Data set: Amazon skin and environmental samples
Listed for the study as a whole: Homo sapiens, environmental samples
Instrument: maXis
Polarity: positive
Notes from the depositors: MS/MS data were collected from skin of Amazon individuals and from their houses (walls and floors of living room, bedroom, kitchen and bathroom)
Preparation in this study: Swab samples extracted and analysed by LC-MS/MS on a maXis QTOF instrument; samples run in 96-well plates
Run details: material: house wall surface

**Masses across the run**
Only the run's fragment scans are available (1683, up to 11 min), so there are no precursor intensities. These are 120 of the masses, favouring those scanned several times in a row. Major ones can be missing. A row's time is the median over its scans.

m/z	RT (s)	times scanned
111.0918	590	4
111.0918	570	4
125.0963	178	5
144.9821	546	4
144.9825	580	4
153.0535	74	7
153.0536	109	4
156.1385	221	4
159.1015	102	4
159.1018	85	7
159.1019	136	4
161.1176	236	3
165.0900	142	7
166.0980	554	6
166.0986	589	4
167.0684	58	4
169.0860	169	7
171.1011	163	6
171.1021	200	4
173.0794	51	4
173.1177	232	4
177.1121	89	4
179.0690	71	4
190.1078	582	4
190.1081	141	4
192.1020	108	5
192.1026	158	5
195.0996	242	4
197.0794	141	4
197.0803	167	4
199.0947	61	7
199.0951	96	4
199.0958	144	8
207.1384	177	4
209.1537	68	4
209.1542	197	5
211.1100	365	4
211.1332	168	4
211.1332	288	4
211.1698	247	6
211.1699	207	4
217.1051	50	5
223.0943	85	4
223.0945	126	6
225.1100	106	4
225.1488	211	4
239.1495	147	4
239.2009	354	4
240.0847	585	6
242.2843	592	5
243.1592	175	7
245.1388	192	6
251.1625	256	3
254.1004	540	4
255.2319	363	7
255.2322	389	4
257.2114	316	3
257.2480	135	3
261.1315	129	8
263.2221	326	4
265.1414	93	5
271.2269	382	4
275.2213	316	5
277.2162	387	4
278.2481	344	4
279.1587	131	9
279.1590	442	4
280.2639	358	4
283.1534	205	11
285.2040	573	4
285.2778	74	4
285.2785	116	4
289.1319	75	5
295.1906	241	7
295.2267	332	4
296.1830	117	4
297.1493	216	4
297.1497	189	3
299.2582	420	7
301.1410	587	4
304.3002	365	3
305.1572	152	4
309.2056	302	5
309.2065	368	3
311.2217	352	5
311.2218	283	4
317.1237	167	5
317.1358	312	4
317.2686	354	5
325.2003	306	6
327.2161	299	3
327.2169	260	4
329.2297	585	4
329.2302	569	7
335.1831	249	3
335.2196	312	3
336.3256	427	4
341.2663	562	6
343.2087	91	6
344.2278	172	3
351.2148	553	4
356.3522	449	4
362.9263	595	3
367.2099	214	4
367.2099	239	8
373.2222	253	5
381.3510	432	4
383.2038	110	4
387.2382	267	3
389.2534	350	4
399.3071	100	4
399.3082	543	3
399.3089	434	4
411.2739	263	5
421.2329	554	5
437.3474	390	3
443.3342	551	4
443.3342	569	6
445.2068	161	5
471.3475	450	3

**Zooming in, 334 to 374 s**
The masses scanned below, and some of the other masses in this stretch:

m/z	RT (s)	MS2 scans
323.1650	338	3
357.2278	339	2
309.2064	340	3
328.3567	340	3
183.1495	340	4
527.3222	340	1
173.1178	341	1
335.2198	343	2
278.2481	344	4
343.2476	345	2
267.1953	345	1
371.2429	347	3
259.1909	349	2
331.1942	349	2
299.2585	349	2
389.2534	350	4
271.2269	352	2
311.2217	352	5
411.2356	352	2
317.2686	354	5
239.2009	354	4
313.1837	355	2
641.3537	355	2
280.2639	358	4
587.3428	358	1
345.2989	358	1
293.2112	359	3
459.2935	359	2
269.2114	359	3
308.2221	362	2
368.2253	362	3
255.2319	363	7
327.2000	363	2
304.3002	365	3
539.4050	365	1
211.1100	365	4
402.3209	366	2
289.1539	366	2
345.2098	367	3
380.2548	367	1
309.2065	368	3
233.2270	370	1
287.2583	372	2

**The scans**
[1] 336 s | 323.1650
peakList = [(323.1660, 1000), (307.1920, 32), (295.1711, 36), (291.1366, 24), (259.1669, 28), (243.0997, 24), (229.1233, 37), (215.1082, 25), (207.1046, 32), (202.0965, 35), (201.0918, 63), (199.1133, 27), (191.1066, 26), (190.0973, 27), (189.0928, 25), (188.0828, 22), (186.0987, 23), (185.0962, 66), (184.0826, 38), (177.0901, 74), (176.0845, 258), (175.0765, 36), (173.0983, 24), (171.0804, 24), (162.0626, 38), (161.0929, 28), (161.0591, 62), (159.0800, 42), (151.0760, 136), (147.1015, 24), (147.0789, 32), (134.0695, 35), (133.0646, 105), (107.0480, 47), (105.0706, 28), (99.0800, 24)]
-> Composition C21H23O3+; not identified further.

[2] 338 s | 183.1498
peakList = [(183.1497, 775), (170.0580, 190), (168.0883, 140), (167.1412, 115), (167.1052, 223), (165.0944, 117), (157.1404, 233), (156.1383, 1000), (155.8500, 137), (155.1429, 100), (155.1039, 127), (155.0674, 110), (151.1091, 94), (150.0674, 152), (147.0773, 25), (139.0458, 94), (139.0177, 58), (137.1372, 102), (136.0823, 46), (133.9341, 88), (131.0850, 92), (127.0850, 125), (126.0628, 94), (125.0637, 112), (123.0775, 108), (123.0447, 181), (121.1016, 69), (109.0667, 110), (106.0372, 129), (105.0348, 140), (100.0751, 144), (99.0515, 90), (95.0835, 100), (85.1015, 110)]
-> Best ion formula, uncertain: C10H19N2O+.

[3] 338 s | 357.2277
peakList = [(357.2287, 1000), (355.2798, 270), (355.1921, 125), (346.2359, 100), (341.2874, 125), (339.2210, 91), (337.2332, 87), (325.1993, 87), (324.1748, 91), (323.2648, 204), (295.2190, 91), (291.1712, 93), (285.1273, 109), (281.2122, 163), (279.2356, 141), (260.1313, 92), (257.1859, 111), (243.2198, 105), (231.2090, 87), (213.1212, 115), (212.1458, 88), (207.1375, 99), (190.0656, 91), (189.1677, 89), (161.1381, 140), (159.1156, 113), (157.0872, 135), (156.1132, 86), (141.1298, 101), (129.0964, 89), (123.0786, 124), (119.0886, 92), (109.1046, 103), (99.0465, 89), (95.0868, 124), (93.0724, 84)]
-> Best ion formula, uncertain: C19H33O6+. Much of the strong signal is not assigned to this ion.

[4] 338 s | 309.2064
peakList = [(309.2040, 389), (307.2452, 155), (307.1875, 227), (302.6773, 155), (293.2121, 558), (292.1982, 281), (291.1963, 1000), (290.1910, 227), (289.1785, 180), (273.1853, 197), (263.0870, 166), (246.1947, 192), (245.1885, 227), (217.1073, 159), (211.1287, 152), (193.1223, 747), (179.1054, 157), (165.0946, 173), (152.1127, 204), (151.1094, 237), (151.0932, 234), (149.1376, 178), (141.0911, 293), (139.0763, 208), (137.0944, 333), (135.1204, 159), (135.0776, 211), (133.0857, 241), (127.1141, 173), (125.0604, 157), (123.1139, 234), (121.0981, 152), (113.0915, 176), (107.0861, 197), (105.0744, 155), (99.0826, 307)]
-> Composition C18H29O4+; not identified further.

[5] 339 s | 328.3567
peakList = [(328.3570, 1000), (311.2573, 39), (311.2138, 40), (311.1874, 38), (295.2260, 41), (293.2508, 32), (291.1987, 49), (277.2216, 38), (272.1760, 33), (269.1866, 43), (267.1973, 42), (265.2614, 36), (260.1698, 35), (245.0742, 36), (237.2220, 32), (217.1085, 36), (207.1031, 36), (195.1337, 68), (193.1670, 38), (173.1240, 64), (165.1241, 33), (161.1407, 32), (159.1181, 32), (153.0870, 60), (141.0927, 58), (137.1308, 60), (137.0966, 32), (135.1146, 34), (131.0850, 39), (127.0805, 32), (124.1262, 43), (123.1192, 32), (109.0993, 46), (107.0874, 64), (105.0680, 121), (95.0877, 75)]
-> Unassigned.

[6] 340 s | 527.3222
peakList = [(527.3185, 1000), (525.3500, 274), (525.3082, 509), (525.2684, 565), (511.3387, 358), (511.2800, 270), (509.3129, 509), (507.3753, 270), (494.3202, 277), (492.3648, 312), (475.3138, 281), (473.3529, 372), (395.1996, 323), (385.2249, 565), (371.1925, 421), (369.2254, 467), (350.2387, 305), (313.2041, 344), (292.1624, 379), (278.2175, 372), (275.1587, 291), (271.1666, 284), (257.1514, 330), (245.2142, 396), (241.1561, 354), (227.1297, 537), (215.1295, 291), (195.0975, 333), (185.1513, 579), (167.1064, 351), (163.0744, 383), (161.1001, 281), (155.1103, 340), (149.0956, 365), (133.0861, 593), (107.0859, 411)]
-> Best ion formula, uncertain: C28H47O9+.

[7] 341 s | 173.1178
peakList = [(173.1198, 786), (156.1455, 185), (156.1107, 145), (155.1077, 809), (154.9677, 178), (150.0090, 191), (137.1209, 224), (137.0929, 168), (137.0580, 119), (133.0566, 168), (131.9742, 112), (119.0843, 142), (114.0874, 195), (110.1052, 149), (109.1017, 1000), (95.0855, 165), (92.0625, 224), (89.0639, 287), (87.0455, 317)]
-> Neutral losses: H2O to 155.1077, CH2O2 + H2O to 109.1017. Low-mass fragments fit 155.1077 C9H15O2+, 109.1017 C8H13+, 95.0855 C7H11+.

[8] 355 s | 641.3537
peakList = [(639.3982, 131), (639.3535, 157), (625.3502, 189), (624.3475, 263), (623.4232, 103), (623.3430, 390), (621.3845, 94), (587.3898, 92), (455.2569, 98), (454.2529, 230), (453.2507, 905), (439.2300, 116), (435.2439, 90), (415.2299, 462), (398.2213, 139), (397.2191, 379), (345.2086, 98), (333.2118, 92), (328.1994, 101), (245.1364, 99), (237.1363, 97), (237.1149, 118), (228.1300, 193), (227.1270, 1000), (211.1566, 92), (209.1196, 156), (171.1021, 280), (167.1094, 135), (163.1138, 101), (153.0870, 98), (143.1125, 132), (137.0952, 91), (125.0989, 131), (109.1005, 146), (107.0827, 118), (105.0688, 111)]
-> Neutral losses: H2O to 623.3430. Low-mass fragments fit 171.1021 C9H15O3+, 109.1005 C8H13+.

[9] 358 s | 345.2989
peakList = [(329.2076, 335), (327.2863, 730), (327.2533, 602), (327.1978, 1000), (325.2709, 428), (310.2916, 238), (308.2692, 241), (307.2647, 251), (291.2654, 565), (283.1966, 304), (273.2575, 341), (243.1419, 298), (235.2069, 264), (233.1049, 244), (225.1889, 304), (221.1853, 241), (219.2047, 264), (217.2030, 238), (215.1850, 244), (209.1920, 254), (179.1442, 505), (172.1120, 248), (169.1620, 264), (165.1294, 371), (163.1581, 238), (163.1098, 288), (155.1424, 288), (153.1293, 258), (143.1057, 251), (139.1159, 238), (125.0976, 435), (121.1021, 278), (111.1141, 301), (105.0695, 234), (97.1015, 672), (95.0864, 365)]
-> Neutral losses: H2O to 327.2863, 3 H2O to 291.2654. Low-mass fragments fit 172.1120 C12H14N+, 121.1021 C9H13+, 105.0695 C8H9+, 97.1015 C7H13+, 95.0864 C7H11+.

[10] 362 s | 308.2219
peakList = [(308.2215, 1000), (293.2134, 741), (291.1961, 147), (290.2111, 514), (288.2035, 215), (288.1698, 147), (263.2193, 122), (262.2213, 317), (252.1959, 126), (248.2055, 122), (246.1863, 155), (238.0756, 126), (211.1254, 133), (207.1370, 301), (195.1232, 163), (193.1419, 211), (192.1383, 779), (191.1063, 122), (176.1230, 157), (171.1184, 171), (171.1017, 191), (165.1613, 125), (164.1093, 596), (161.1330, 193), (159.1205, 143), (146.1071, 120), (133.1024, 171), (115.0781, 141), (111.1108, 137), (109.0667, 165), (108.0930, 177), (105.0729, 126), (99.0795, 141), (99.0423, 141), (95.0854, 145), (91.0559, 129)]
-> Composition C18H30NO3+; not identified further.

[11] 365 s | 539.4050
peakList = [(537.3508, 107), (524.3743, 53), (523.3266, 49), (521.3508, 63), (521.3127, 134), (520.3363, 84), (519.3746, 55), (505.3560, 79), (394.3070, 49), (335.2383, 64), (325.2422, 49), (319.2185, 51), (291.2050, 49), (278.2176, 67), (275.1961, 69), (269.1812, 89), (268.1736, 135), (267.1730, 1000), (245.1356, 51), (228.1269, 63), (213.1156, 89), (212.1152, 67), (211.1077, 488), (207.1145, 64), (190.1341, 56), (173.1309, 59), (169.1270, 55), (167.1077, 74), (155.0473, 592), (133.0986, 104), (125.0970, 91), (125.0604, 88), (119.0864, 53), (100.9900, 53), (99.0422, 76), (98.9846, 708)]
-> Low-mass fragments fit 167.1077 C10H15O2+, 125.0970 C8H13O+, 125.0604 C7H9O2+, 119.0864 C9H11+.

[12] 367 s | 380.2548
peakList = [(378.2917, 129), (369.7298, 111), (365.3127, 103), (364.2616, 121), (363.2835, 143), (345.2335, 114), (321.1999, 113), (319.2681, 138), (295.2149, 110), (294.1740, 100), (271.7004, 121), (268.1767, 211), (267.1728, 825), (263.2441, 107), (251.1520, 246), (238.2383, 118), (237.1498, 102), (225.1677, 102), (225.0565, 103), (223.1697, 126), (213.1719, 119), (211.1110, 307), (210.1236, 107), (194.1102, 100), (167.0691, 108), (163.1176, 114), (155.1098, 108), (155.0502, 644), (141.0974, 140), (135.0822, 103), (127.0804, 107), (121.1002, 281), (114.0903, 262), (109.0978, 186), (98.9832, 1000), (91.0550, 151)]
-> Low-mass fragments fit 91.0550 C7H7+. Often a marker: 91.0550 (benzyl or tropylium); isomers are possible.

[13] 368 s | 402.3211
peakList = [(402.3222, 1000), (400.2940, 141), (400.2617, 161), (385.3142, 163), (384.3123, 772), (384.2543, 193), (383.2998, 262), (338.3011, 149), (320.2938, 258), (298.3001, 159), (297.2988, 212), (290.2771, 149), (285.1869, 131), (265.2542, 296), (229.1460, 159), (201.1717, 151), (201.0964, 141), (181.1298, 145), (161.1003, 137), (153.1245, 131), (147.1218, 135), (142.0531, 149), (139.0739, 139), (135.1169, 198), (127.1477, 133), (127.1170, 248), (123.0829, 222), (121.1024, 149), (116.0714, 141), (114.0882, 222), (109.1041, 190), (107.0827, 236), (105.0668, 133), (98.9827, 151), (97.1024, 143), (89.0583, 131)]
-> Best ion formula, uncertain: C22H44NO5+.

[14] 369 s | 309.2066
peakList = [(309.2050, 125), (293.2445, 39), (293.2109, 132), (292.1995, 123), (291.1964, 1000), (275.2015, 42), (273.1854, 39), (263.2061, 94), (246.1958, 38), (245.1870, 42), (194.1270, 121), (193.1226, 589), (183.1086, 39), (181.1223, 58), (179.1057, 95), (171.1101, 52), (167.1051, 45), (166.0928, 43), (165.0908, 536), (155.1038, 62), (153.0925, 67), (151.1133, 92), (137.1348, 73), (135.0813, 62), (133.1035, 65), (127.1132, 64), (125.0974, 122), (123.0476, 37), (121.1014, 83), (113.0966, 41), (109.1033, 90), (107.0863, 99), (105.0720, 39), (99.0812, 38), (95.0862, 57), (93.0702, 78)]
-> Tentatively the lipid FA 18:4;O2 (C18H28O4, [M+H]+). Confidence 0.57.
Annotated peaks:
- 93.0702 = C7H9+
- 95.0862 = C7H11+
- 107.0863 = C8H11+
- 113.0966 = C7H13O+
- 121.1014 = C9H13+
- 135.0813 = C9H11O+
- 165.0908 = C10H13O2+
- 179.1057 = C11H15O2+
- 181.1223 = C11H17O2+
- 193.1226 = C12H17O2+
- 291.1964 = C18H27O3+
- 309.2050 = C18H29O4+ precursor

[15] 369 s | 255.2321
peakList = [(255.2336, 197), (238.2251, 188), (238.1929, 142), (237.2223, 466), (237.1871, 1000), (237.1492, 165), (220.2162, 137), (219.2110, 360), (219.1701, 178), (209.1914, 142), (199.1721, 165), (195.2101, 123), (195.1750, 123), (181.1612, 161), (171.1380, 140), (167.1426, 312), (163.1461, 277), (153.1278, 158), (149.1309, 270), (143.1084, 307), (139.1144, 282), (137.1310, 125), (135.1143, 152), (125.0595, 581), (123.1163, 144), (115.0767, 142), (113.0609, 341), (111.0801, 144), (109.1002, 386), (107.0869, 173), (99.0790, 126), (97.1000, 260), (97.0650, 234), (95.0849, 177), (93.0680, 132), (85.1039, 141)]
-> Composition C16H31O2+; not identified further.

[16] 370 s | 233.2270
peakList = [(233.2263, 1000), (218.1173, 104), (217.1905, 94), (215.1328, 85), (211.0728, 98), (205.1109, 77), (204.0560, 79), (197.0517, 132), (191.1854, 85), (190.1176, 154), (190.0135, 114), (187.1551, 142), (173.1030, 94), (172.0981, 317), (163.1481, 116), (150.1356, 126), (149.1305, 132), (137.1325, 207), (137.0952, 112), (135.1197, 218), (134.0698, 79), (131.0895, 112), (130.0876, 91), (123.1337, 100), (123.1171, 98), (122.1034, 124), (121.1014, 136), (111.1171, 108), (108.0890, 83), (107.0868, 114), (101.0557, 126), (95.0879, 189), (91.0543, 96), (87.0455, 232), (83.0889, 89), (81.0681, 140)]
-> Best ion formula, uncertain: C17H29+. Much of the strong signal is not assigned to this ion.

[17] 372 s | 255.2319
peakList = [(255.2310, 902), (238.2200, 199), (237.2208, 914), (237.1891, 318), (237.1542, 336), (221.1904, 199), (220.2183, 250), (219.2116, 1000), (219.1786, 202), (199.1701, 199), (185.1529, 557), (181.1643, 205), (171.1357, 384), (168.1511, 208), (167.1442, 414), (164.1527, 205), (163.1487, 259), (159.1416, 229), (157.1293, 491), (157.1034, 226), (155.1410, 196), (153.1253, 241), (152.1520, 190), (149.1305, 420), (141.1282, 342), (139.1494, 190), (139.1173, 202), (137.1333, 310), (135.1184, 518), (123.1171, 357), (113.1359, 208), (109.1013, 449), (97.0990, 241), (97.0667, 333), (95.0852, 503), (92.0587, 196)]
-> Composition C16H31O2+; not identified further.

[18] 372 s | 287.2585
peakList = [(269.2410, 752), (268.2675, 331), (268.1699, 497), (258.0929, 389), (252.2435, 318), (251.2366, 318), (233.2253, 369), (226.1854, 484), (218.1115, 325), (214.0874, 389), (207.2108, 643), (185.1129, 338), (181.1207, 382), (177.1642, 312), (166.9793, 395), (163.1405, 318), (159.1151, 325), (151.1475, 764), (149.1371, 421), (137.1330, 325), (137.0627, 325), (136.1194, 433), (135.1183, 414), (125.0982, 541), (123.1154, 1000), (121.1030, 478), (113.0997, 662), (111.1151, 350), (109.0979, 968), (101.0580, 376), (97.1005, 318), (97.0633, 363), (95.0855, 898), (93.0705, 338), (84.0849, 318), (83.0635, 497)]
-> Best ion formula, uncertain: C17H35O3+.

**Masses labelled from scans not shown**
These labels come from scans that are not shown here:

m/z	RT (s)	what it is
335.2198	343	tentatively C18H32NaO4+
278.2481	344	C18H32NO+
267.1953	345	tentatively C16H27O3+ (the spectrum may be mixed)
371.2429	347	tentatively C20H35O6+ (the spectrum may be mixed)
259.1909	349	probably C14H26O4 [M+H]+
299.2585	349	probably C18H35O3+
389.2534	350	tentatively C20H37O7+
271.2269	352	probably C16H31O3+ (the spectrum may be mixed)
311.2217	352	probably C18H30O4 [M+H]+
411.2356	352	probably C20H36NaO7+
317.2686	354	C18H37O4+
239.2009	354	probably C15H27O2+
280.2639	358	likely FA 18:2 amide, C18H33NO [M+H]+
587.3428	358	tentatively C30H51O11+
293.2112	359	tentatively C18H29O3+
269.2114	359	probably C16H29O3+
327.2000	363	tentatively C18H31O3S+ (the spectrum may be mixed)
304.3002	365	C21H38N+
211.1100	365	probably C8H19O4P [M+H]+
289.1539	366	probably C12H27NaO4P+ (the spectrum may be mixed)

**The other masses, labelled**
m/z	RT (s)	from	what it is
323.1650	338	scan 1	probably C21H23O3+
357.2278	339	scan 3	tentatively C19H33O6+ (the spectrum may be mixed)
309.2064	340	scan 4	probably C18H29O4+
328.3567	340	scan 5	unknown
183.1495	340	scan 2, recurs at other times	tentatively C10H19N2O+ (perhaps background, or a peak's tail)
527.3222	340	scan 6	tentatively C28H47O9+
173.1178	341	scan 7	unknown
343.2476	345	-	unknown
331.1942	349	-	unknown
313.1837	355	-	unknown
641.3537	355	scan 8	unknown
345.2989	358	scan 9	unknown
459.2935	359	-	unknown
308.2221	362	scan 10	probably C18H30NO3+
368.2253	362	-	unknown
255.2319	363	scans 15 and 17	probably C16H31O2+
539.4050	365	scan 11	unknown
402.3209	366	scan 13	tentatively C22H44NO5+
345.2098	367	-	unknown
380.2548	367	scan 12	unknown
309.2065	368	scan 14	tentatively FA 18:4;O2, C18H28O4 [M+H]+
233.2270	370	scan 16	tentatively C17H29+ (the spectrum may be mixed)
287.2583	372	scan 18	tentatively C17H35O3+